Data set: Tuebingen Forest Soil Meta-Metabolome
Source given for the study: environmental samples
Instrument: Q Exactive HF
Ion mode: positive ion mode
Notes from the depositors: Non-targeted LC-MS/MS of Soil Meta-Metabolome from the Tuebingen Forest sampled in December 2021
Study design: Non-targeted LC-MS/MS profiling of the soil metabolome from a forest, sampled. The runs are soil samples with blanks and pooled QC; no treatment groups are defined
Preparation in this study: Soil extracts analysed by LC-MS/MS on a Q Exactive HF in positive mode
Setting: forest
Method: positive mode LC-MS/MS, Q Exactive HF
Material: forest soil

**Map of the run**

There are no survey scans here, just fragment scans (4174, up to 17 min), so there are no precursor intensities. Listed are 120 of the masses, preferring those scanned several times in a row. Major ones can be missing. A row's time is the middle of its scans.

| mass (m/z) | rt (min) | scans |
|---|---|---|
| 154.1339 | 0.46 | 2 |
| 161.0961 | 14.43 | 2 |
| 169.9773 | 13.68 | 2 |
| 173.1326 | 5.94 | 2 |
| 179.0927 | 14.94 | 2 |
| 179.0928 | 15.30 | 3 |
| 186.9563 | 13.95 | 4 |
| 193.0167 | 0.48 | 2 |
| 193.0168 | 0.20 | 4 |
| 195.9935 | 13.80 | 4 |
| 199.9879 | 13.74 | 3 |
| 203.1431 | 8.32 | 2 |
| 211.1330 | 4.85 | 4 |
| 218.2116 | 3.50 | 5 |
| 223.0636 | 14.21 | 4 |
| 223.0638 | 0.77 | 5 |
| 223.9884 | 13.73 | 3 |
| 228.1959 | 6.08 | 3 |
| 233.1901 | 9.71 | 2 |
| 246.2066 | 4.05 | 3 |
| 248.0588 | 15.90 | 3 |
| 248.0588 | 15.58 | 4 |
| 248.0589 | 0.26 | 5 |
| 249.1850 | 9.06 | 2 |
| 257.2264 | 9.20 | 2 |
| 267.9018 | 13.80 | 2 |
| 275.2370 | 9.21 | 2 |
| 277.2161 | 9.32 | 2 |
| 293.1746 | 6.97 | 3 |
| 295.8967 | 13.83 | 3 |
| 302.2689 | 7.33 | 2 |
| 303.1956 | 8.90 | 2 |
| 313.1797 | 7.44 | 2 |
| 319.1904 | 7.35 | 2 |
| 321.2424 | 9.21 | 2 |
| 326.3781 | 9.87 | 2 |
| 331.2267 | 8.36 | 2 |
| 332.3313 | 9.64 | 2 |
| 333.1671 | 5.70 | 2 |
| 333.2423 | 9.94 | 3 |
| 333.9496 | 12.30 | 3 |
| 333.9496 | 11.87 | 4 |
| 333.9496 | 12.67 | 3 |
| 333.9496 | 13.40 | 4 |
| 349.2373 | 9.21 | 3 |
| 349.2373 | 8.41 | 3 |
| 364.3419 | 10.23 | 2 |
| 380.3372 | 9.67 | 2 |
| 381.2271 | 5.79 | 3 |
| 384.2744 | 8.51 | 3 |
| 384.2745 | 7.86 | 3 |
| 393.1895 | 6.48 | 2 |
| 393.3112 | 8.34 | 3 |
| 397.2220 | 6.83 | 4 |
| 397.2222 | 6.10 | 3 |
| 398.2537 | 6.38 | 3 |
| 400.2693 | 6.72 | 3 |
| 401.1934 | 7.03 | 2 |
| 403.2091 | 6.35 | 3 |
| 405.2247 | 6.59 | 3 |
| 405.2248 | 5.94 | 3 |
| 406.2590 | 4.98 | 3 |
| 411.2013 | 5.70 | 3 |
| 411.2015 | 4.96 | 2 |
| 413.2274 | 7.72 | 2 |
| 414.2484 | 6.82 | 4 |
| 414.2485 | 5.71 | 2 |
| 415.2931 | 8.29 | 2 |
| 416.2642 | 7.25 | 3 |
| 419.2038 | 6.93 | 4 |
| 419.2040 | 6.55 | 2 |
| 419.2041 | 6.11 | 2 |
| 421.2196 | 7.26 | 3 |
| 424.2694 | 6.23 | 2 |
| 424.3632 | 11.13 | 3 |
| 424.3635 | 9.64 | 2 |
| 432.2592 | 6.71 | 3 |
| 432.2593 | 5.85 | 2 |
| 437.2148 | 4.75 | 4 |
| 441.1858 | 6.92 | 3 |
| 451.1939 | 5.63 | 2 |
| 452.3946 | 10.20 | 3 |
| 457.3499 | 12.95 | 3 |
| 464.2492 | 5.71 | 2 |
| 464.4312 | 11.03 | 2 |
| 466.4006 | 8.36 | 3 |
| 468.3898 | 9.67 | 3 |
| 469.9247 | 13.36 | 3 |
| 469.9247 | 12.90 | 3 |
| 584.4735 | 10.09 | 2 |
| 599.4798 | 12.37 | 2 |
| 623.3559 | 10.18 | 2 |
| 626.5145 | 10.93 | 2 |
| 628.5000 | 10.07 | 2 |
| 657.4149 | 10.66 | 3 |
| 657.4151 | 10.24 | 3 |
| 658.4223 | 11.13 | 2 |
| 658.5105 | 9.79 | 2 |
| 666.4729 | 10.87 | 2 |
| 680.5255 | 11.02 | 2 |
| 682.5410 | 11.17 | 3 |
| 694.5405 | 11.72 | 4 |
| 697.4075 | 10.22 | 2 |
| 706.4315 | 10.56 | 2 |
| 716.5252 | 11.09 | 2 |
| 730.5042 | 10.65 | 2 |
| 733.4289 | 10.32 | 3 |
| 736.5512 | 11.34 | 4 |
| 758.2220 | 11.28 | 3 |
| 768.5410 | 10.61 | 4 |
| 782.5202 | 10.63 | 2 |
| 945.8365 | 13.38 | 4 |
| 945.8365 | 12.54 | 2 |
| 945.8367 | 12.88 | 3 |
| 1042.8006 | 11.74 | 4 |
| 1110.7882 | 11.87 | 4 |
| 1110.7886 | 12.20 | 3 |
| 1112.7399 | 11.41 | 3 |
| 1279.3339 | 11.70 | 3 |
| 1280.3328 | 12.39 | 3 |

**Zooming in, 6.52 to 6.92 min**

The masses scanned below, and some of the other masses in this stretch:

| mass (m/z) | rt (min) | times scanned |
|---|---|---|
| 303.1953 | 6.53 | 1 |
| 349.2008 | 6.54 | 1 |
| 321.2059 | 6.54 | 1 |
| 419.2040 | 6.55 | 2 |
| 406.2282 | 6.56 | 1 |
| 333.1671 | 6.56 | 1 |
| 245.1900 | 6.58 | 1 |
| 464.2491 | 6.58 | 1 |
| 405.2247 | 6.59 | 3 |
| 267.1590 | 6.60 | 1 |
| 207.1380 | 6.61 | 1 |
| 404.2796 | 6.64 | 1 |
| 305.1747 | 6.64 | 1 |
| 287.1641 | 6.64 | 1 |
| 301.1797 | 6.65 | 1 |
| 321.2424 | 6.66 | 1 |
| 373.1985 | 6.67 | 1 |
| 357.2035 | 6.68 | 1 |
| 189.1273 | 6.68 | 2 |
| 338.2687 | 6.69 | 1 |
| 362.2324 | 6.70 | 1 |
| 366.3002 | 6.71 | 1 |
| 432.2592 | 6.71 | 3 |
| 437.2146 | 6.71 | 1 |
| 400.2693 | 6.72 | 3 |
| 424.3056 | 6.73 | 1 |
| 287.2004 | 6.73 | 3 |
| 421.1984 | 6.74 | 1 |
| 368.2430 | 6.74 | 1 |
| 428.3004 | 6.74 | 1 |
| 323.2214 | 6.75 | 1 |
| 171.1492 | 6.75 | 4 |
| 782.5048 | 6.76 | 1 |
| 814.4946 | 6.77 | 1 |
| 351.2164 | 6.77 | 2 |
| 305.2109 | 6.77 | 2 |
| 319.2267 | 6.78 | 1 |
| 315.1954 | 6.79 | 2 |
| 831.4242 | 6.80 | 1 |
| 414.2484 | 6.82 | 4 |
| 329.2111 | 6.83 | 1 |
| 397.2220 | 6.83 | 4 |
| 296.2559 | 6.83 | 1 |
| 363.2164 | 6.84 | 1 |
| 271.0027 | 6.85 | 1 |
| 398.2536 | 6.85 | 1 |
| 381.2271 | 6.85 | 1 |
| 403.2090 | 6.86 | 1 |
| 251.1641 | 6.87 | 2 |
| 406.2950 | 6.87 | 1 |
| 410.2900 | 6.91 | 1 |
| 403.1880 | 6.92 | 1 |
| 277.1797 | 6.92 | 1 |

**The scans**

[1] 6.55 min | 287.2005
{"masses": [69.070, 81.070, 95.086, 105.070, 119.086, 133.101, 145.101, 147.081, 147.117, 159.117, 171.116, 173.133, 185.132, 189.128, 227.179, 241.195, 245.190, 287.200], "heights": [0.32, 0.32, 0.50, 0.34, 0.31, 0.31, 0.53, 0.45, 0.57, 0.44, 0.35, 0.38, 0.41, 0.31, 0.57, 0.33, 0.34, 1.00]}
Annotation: Ion formula C19H27O2+; adduct and structure open.
Peak formulas, by exact mass: 69.070: C5H9+ | 81.070: C6H9+ | 95.086: C7H11+ (C12H16O2 lost) | 105.070: C8H9+ (C11H18O2 lost) | 119.086: C9H11+ (C10H16O2 lost) | 145.101: C11H13+ (C8H14O2 lost) | 147.081: C10H11O+ (C9H16O lost) | 147.117: C11H15+ (C8H12O2 lost) | 159.117: C12H15+ (C7H12O2 lost) | 171.116: C13H15+ (C6H12O2 lost) | 173.133: C13H17+ (C6H10O2 lost) | 185.132: C14H17+ (C5H10O2 lost) | 189.128: C13H17O+ (C6H10O lost) | 227.179: C17H23+ (C2H4O2 lost) | 241.195: C18H25+ (CH2O2 lost) | 245.190: C17H25O+ (C2H2O lost) | 287.200: precursor

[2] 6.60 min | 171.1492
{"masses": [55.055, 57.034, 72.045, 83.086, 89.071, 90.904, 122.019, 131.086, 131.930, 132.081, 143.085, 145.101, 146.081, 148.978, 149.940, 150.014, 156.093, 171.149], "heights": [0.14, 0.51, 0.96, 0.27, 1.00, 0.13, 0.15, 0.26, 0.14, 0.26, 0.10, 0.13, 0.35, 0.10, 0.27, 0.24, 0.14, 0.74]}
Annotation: C9H19N2O+; most likely C9H18N2O as [M+H]+. No structure assigned.
Peak formulas, by exact mass: 55.055: C4H7+ (C5H12N2O lost) | 57.034: C3H5O+ (C6H14N2 lost) | 72.045: C3H6NO+ (C6H13N lost) | 83.086: C6H11+ (C3H8N2O lost) | 89.071: C3H9N2O+ (C6H10 lost) | 171.149: precursor

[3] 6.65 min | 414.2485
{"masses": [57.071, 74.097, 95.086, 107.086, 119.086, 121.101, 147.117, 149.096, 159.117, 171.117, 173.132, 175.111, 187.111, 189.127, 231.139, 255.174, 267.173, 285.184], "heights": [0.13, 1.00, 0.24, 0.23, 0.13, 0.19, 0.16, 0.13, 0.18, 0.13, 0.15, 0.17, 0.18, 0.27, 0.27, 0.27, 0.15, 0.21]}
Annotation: Best ion formula, uncertain: C21H36NO7+. Another ion of the same compound would help confirm this.
Peak formulas, by exact mass: 57.071: C4H9+ | 95.086: C7H11+ | 107.086: C8H11+ | 119.086: C9H11+ | 147.117: C11H15+ | 149.096: C10H13O+ | 159.117: C12H15+ | 171.117: C13H15+ | 173.132: C13H17+ | 175.111: C12H15O+ | 187.111: C13H15O+ | 255.174: C18H23O+

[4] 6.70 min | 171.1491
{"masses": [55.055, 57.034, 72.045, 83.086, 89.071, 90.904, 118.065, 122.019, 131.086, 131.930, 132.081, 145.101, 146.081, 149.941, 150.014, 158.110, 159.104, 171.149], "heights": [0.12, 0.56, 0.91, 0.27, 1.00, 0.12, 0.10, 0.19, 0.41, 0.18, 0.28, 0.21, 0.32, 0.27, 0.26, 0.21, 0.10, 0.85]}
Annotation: C9H19N2O+; most likely C9H18N2O as [M+H]+. No structure assigned.
Peak formulas, by exact mass: 55.055: C4H7+ (C5H12N2O lost) | 57.034: C3H5O+ (C6H14N2 lost) | 72.045: C3H6NO+ (C6H13N lost) | 83.086: C6H11+ (C3H8N2O lost) | 89.071: C3H9N2O+ (C6H10 lost) | 171.149: precursor

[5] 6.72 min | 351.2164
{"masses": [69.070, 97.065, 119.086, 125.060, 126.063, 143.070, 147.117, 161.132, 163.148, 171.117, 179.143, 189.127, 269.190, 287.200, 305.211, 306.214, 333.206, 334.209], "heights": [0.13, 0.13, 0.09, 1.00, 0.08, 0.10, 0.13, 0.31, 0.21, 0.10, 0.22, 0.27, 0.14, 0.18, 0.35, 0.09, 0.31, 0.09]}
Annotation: C20H31O5+; most likely C20H30O5 as [M+H]+. No structure assigned.
Peak formulas, by exact mass: 69.070: C5H9+ | 97.065: C6H9O+ | 119.086: C9H11+ | 125.060: C7H9O2+ | 143.070: C7H11O3+ | 147.117: C11H15+ | 161.132: C12H17+ (C8H14O5 lost) | 163.148: C12H19+ (C8H12O5 lost) | 171.117: C13H15+ (C7H16O5 lost) | 179.143: C12H19O+ (C8H12O4 lost) | 189.127: C13H17O+ (C7H14O4 lost) | 269.190: C19H25O+ | 287.200: C19H27O2+ (CH2O2 + H2O lost) | 305.211: C19H29O3+ (CH2O2 lost)

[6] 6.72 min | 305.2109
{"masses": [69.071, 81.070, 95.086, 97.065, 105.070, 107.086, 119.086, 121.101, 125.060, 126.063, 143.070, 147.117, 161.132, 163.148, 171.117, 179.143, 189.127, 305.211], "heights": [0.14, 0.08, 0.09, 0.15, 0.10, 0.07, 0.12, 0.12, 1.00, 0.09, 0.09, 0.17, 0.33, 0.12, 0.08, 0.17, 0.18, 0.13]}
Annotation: Ion formula C19H29O3+; adduct and structure open.
Peak formulas, by exact mass: 69.071: C5H9+ | 81.070: C6H9+ | 95.086: C7H11+ | 97.065: C6H9O+ | 105.070: C8H9+ | 107.086: C8H11+ (C11H18O3 lost) | 119.086: C9H11+ (C10H18O3 lost) | 125.060: C7H9O2+ (C12H20O lost) | 143.070: C7H11O3+ (C12H18 lost) | 147.117: C11H15+ (C8H14O3 lost) | 161.132: C12H17+ (C7H12O3 lost) | 163.148: C12H19+ (C7H10O3 lost) | 171.117: C13H15+ (C6H14O3 lost) | 179.143: C12H19O+ (C7H10O2 lost) | 189.127: C13H17O+ (C6H12O2 lost) | 305.211: precursor

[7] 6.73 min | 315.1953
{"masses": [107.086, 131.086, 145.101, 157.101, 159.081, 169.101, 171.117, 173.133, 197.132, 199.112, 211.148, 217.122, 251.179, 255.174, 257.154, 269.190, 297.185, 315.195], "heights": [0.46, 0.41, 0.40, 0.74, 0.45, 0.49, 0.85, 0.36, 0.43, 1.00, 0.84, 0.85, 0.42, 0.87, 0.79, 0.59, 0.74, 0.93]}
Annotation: Ion formula C20H27O3+; adduct and structure open.
Peak formulas, by exact mass: 107.086: C8H11+ | 131.086: C10H11+ (C10H16O3 lost) | 145.101: C11H13+ (C9H14O3 lost) | 157.101: C12H13+ (C8H14O3 lost) | 159.081: C11H11O+ (C9H16O2 lost) | 169.101: C13H13+ (C7H14O3 lost) | 171.117: C13H15+ (C7H12O3 lost) | 173.133: C13H17+ (C7H10O3 lost) | 197.132: C15H17+ (C5H10O3 lost) | 199.112: C14H15O+ (C6H12O2 lost) | 211.148: C16H19+ (C4H8O3 lost) | 217.122: C14H17O2+ (C6H10O lost) | 251.179: C19H23+ (CH2O2 + H2O lost) | 255.174: C18H23O+ (C2H4O2 lost) | 257.154: C17H21O2+ (C3H6O lost) | 269.190: C19H25O+ (CH2O2 lost) | 297.185: C20H25O2+ (H2O lost) | 315.195: precursor

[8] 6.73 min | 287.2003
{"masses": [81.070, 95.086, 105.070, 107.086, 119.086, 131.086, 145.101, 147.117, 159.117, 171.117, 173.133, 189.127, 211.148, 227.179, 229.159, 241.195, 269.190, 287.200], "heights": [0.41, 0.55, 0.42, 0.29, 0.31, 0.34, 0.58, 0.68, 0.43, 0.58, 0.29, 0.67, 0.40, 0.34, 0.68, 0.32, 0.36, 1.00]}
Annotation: Ion formula C19H27O2+; adduct and structure open.
Peak formulas, by exact mass: 81.070: C6H9+ | 95.086: C7H11+ (C12H16O2 lost) | 105.070: C8H9+ (C11H18O2 lost) | 107.086: C8H11+ (C11H16O2 lost) | 119.086: C9H11+ (C10H16O2 lost) | 131.086: C10H11+ (C9H16O2 lost) | 145.101: C11H13+ (C8H14O2 lost) | 147.117: C11H15+ (C8H12O2 lost) | 159.117: C12H15+ (C7H12O2 lost) | 171.117: C13H15+ (C6H12O2 lost) | 173.133: C13H17+ (C6H10O2 lost) | 189.127: C13H17O+ (C6H10O lost) | 211.148: C16H19+ (C3H8O2 lost) | 227.179: C17H23+ (C2H4O2 lost) | 229.159: C16H21O+ (C3H6O lost) | 241.195: C18H25+ (CH2O2 lost) | 269.190: C19H25O+ (H2O lost) | 287.200: precursor

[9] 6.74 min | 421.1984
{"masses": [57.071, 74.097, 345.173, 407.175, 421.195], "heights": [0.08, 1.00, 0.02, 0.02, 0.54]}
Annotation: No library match. No confident formula. Small ions: 74.097 C4H12N+.

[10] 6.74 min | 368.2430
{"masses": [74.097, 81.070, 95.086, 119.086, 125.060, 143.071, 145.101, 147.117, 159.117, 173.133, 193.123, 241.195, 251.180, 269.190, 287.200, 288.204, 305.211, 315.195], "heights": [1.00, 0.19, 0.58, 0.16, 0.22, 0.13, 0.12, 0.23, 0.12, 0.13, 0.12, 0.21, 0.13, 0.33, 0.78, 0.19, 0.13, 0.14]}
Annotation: Comes out with scan 5, and together they fit one molecule, C20H30O5, as [M+H]+ there and [M+NH4]+ here. The ion is then C20H34NO5+.
Peak formulas, by exact mass: 81.070: C6H9+ | 95.086: C7H11+ | 119.086: C9H11+ | 125.060: C7H9O2+ | 143.071: C7H11O3+ | 145.101: C11H13+ | 147.117: C11H15+ | 159.117: C12H15+ | 173.133: C13H17+ (C7H17NO5 lost) | 193.123: C12H17O2+ (C8H17NO3 lost) | 241.195: C18H25+ | 251.180: C19H23+ | 269.190: C19H25O+ | 287.200: C19H27O2+ | 305.211: C19H29O3+ (CH5NO2 lost) | 315.195: C20H27O3+ (2 H2O + NH3 lost)

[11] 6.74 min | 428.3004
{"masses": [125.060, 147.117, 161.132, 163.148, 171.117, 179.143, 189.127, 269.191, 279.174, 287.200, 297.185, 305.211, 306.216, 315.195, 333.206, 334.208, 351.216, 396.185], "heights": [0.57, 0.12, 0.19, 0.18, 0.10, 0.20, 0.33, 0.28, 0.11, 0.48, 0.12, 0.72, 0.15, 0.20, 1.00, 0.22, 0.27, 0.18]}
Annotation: C23H42NO6+; most likely C23H38O6 as [M+NH4]+. No structure assigned.
Peak formulas, by exact mass: 125.060: C7H9O2+ | 147.117: C11H15+ | 161.132: C12H17+ | 163.148: C12H19+ | 171.117: C13H15+ | 179.143: C12H19O+ | 189.127: C13H17O+ | 297.185: C20H25O2+ | 315.195: C20H27O3+ | 333.206: C20H29O4+ | 351.216: C20H31O5+

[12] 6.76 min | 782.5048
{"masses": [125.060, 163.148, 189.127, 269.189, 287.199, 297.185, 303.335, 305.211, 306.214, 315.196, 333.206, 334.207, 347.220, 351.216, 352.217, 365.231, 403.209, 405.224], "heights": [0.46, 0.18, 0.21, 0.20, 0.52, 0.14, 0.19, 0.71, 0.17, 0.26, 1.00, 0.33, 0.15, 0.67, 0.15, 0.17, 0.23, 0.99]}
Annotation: Best ion formula, uncertain: C42H72NO12+.

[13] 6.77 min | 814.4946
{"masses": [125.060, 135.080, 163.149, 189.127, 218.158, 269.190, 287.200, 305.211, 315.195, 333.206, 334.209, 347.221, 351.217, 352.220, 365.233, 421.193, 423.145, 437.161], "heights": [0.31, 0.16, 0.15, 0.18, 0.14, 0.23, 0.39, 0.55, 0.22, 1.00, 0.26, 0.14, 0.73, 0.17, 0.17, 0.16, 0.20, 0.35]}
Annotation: Best ion formula, uncertain: C42H72NO14+.
Peak formulas, by exact mass: 125.060: C7H9O2+ | 135.080: C9H11O+ | 163.149: C12H19+ | 189.127: C13H17O+ | 269.190: C19H25O+ | 287.200: C19H27O2+ | 305.211: C19H29O3+ | 315.195: C20H27O3+ | 333.206: C20H29O4+ | 351.217: C20H31O5+ | 365.233: C21H33O5+ | 421.193: C15H33O13+ | 423.145: C24H23O7+ | 437.161: C25H25O7+

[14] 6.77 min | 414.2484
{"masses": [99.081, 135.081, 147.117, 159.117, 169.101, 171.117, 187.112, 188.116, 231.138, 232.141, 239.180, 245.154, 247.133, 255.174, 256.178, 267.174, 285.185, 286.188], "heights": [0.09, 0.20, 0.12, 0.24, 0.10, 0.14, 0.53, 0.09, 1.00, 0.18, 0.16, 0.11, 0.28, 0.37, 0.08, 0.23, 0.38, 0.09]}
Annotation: Best ion formula, uncertain: C21H36NO7+. Another ion of the same compound would help confirm this.
Peak formulas, by exact mass: 99.081: C6H11O+ | 135.081: C9H11O+ | 147.117: C11H15+ | 159.117: C12H15+ | 169.101: C13H13+ | 171.117: C13H15+ | 187.112: C13H15O+ | 239.180: C18H23+ | 255.174: C18H23O+ | 267.174: C19H23O+ | 285.185: C19H25O2+

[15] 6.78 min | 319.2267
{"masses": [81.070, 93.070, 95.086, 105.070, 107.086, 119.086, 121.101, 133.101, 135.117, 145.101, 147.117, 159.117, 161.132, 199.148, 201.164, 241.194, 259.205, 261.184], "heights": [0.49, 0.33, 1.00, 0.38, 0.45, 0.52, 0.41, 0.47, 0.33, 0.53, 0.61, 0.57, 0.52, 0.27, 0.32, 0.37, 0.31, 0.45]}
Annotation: Ion formula C20H31O3+; adduct and structure open.
Peak formulas, by exact mass: 81.070: C6H9+ | 93.070: C7H9+ | 95.086: C7H11+ | 105.070: C8H9+ | 107.086: C8H11+ | 119.086: C9H11+ | 135.117: C10H15+ (C10H16O3 lost) | 145.101: C11H13+ (C9H18O3 lost) | 147.117: C11H15+ (C9H16O3 lost) | 159.117: C12H15+ (C8H16O3 lost) | 161.132: C12H17+ (C8H14O3 lost) | 199.148: C15H19+ (C5H12O3 lost) | 201.164: C15H21+ (C5H10O3 lost)
Possible structures (probability): CC1(C(=O)O)CCCC2(C)C3CCC4CC3(CCC12)CC4(O)CO as [M+H-H2O]+ (0.07) | CC1=CC(=O)C(=O)C(C)CC(CO)C(C)CC2C=C(C)C2CC1 as [M+H]+ (0.06) | COC(=O)C1(C)CCCC2(C)C3=CCCC(C)(C=O)C3CCC12 as [M+H]+ (0.04) | none of these (0.83)

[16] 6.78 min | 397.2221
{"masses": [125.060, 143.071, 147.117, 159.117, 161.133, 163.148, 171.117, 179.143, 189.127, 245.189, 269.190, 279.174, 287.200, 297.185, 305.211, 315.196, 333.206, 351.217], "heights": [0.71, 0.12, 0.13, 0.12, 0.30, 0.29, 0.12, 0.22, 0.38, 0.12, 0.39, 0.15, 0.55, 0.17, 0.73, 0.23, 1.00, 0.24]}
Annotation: C21H33O7+; most likely C21H32O7 as [M+H]+. No structure assigned. Likely class: Prenol lipids.
Peak formulas, by exact mass: 125.060: C7H9O2+ | 143.071: C7H11O3+ | 147.117: C11H15+ | 159.117: C12H15+ | 161.133: C12H17+ | 163.148: C12H19+ | 171.117: C13H15+ | 179.143: C12H19O+ | 189.127: C13H17O+ | 269.190: C19H25O+ | 279.174: C20H23O+ | 287.200: C19H27O2+ (C2H6O5 lost) | 297.185: C20H25O2+ | 305.211: C19H29O3+ (C2H4O4 lost) | 315.196: C20H27O3+ | 333.206: C20H29O4+ (CH2O2 + H2O lost) | 351.217: C20H31O5+ (CH2O2 lost)

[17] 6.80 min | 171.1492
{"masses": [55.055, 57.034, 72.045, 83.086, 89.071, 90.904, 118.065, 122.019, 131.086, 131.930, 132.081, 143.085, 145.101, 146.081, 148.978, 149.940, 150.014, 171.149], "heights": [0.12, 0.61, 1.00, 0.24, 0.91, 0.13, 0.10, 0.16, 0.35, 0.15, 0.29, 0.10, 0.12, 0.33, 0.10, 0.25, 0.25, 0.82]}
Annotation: C9H19N2O+; most likely C9H18N2O as [M+H]+. No structure assigned.
Peak formulas, by exact mass: 55.055: C4H7+ (C5H12N2O lost) | 57.034: C3H5O+ (C6H14N2 lost) | 72.045: C3H6NO+ (C6H13N lost) | 83.086: C6H11+ (C3H8N2O lost) | 89.071: C3H9N2O+ (C6H10 lost) | 171.149: precursor

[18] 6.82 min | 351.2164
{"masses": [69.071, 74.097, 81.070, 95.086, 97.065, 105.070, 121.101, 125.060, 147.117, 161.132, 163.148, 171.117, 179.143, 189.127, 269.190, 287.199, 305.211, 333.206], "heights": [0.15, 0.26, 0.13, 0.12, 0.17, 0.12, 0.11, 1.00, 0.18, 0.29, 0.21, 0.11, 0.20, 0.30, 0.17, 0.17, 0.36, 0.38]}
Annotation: Ion formula C20H31O5+; adduct and structure open.
Peak formulas, by exact mass: 69.071: C5H9+ | 81.070: C6H9+ | 95.086: C7H11+ | 97.065: C6H9O+ | 105.070: C8H9+ | 125.060: C7H9O2+ | 147.117: C11H15+ | 163.148: C12H19+ (C8H12O5 lost) | 171.117: C13H15+ (C7H16O5 lost) | 179.143: C12H19O+ (C8H12O4 lost) | 189.127: C13H17O+ (C7H14O4 lost) | 269.190: C19H25O+ | 305.211: C19H29O3+ (CH2O2 lost) | 333.206: C20H29O4+ (H2O lost)

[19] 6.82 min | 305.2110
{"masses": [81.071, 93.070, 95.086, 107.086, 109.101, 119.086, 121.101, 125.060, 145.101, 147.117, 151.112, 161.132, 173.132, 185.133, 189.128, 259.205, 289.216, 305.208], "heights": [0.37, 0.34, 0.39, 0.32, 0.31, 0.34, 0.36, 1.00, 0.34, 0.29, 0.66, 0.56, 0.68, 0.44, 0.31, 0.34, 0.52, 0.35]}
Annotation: Ion formula C19H29O3+; adduct and structure open.
Peak formulas, by exact mass: 81.071: C6H9+ | 93.070: C7H9+ | 95.086: C7H11+ | 107.086: C8H11+ (C11H18O3 lost) | 109.101: C8H13+ (C11H16O3 lost) | 119.086: C9H11+ (C10H18O3 lost) | 125.060: C7H9O2+ (C12H20O lost) | 145.101: C11H13+ (C8H16O3 lost) | 147.117: C11H15+ (C8H14O3 lost) | 151.112: C10H15O+ (C9H14O2 lost) | 161.132: C12H17+ (C7H12O3 lost) | 173.132: C13H17+ (C6H12O3 lost) | 185.133: C14H17+ (C5H12O3 lost) | 189.128: C13H17O+ (C6H12O2 lost) | 259.205: C18H27O+ (CH2O2 lost) | 305.208: precursor

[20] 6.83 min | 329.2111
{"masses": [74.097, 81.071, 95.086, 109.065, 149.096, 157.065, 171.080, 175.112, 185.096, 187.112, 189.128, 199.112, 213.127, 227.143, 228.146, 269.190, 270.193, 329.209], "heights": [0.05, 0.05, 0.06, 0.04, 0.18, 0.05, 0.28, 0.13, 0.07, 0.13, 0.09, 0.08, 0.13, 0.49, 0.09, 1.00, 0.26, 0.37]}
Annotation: Ion formula C21H29O3+; adduct and structure open.
Peak formulas, by exact mass: 81.071: C6H9+ | 95.086: C7H11+ | 109.065: C7H9O+ | 149.096: C10H13O+ (C11H16O2 lost) | 157.065: C11H9O+ (C10H20O2 lost) | 171.080: C12H11O+ (C9H18O2 lost) | 175.112: C12H15O+ (C9H14O2 lost) | 185.096: C13H13O+ (C8H16O2 lost) | 187.112: C13H15O+ (C8H14O2 lost) | 189.128: C13H17O+ (C8H12O2 lost) | 199.112: C14H15O+ (C7H14O2 lost) | 213.127: C15H17O+ (C6H12O2 lost) | 227.143: C16H19O+ (C5H10O2 lost) | 269.190: C19H25O+ (C2H4O2 lost) | 329.209: precursor

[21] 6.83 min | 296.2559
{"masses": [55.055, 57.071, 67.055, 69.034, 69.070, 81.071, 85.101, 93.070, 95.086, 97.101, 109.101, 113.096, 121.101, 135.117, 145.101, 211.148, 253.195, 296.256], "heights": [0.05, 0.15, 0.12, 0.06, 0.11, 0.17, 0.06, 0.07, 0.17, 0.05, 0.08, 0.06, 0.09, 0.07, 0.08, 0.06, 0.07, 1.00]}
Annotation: Ion formula C16H35NNaO2+; adduct and structure open. Another ion of the same compound would help confirm this.
Peak formulas, by exact mass: 55.055: C4H7+ | 57.071: C4H9+ | 67.055: C5H7+ | 69.034: C4H5O+ | 69.070: C5H9+ | 81.071: C6H9+ | 85.101: C6H13+ | 93.070: C7H9+ | 95.086: C7H11+ | 97.101: C7H13+ | 109.101: C8H13+ | 113.096: C7H13O+ | 135.117: C10H15+ | 296.256: precursor

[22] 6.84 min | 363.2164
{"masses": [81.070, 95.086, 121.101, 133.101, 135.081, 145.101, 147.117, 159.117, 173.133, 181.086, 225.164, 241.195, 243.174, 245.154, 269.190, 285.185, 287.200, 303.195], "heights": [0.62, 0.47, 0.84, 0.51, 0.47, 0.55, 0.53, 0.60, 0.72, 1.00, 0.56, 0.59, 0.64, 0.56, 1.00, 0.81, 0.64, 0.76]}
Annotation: C21H31O5+; most likely C21H30O5 as [M+H]+. No structure assigned.
Peak formulas, by exact mass: 81.070: C6H9+ | 95.086: C7H11+ | 135.081: C9H11O+ | 145.101: C11H13+ | 147.117: C11H15+ | 159.117: C12H15+ | 173.133: C13H17+ (C8H14O5 lost) | 181.086: C10H13O3+ (C11H18O2 lost) | 225.164: C17H21+ (C4H10O5 lost) | 241.195: C18H25+ (C3H6O5 lost) | 243.174: C17H23O+ (C4H8O4 lost) | 245.154: C16H21O2+ (C5H10O3 lost) | 269.190: C19H25O+ (C2H6O4 lost) | 285.185: C19H25O2+ (C2H6O3 lost) | 303.195: C19H27O3+ (C2H4O2 lost)

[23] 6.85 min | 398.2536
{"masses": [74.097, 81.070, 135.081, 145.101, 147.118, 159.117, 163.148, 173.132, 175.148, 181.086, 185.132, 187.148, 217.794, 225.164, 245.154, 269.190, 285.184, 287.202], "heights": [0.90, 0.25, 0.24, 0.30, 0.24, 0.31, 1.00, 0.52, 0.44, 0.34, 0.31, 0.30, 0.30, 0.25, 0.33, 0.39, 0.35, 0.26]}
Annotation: Best ion formula, uncertain: C21H36NO6+.
Peak formulas, by exact mass: 81.070: C6H9+ | 135.081: C9H11O+ | 145.101: C11H13+ | 147.118: C11H15+ | 159.117: C12H15+ | 163.148: C12H19+ | 173.132: C13H17+ | 175.148: C13H19+ | 181.086: C10H13O3+ | 187.148: C14H19+ | 269.190: C19H25O+ | 287.202: C19H27O2+

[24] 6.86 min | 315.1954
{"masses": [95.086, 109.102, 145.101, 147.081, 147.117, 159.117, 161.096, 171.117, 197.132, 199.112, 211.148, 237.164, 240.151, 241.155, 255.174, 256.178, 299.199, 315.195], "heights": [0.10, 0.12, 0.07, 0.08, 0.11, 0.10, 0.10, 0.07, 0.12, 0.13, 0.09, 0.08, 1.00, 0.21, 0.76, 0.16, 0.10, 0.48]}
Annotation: Ion formula C20H27O3+; adduct and structure open.
Peak formulas, by exact mass: 95.086: C7H11+ | 109.102: C8H13+ | 145.101: C11H13+ (C9H14O3 lost) | 147.081: C10H11O+ (C10H16O2 lost) | 147.117: C11H15+ (C9H12O3 lost) | 159.117: C12H15+ (C8H12O3 lost) | 161.096: C11H13O+ (C9H14O2 lost) | 171.117: C13H15+ (C7H12O3 lost) | 197.132: C15H17+ (C5H10O3 lost) | 199.112: C14H15O+ (C6H12O2 lost) | 211.148: C16H19+ (C4H8O3 lost) | 237.164: C18H21+ (C2H6O3 lost) | 240.151: C17H20O+• | 255.174: C18H23O+ (C2H4O2 lost) | 315.195: precursor

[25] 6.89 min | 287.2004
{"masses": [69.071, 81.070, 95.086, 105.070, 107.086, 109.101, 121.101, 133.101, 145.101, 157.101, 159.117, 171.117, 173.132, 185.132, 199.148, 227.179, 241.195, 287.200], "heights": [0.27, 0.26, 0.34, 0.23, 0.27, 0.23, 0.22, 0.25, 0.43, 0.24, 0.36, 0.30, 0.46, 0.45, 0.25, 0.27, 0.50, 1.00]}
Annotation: Ion formula C19H27O2+; adduct and structure open.
Peak formulas, by exact mass: 69.071: C5H9+ | 81.070: C6H9+ | 95.086: C7H11+ (C12H16O2 lost) | 105.070: C8H9+ (C11H18O2 lost) | 107.086: C8H11+ (C11H16O2 lost) | 109.101: C8H13+ (C11H14O2 lost) | 145.101: C11H13+ (C8H14O2 lost) | 157.101: C12H13+ (C7H14O2 lost) | 159.117: C12H15+ (C7H12O2 lost) | 171.117: C13H15+ (C6H12O2 lost) | 173.132: C13H17+ (C6H10O2 lost) | 185.132: C14H17+ (C5H10O2 lost) | 199.148: C15H19+ (C4H8O2 lost) | 227.179: C17H23+ (C2H4O2 lost) | 241.195: C18H25+ (CH2O2 lost) | 287.200: precursor

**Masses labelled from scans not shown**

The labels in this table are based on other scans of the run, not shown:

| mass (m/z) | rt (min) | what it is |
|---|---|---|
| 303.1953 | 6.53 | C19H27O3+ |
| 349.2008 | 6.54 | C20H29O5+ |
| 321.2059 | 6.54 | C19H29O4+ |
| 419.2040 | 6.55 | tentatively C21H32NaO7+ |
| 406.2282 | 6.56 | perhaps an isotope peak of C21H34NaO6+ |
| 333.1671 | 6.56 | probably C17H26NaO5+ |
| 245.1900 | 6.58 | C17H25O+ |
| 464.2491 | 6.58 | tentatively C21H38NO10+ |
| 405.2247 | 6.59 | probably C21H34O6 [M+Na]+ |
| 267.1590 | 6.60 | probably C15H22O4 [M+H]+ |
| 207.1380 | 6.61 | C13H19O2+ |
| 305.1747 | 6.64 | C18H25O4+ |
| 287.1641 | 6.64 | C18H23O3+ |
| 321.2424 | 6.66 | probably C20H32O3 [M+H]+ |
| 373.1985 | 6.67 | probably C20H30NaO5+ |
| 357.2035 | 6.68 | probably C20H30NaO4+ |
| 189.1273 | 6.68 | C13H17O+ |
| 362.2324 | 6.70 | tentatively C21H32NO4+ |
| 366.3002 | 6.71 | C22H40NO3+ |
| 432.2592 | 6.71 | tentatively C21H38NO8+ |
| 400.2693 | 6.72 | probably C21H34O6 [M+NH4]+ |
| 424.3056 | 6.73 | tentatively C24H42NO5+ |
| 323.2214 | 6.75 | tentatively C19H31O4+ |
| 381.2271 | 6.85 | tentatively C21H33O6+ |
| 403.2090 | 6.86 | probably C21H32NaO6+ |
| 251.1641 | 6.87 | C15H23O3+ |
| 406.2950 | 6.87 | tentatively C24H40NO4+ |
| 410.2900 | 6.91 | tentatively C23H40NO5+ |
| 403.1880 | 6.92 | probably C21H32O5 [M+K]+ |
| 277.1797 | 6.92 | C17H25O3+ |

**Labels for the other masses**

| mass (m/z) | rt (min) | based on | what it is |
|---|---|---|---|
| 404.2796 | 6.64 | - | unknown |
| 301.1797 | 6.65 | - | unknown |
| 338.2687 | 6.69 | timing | probably [M+NH4]+ of the molecule that gives 321.2424 (C20H32O3) |
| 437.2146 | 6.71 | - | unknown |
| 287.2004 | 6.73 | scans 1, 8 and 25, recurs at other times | C19H27O2+ (perhaps background, or a peak's tail) |
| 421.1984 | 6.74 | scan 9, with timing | probably [M+K]+ of the molecule that gives 400.2693 (C21H34O6) |
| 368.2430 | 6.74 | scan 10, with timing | probably [M+NH4]+ of the molecule that gives 351.2164 (C20H30O5) |
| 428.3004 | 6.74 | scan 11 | probably C23H38O6 [M+NH4]+ |
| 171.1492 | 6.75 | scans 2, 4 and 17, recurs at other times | probably C9H18N2O [M+H]+ (perhaps background, or a peak's tail) |
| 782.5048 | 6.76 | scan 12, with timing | probably [2M+NH4]+ of the molecule that gives 400.2693 (C21H34O6) |
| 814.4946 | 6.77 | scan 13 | tentatively C42H72NO14+ |
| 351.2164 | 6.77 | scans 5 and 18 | probably C20H30O5 [M+H]+ |
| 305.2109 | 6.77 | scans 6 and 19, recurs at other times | C19H29O3+ (perhaps background, or a peak's tail) |
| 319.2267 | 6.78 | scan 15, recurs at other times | C20H31O3+ (perhaps background, or a peak's tail) |
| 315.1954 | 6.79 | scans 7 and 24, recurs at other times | C20H27O3+ (perhaps background, or a peak's tail) |
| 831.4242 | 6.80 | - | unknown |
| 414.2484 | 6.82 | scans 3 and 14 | tentatively C21H36NO7+ |
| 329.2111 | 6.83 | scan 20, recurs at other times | C21H29O3+ (perhaps background, or a peak's tail) |
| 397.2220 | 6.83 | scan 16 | probably C21H32O7 [M+H]+ |
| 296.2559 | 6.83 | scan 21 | probably C16H35NNaO2+ |
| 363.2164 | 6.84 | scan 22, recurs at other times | probably C21H30O5 [M+H]+ (perhaps background, or a peak's tail) |
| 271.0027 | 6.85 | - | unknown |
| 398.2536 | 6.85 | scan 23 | tentatively C21H36NO6+ |

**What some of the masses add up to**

- At 6.66 min, 2 masses probably come from one molecule, C20H32O3: 321.2424 [M+H]+ and 338.2687 [M+NH4]+.
- At 6.72 min, 3 masses probably come from one molecule, C21H34O6: 400.2693 [M+NH4]+, 421.1984 [M+K]+ and 782.5048 [2M+NH4]+.
- At 6.77 min, 2 masses probably come from one molecule, C20H30O5: 351.2164 [M+H]+ and 368.2430 [M+NH4]+.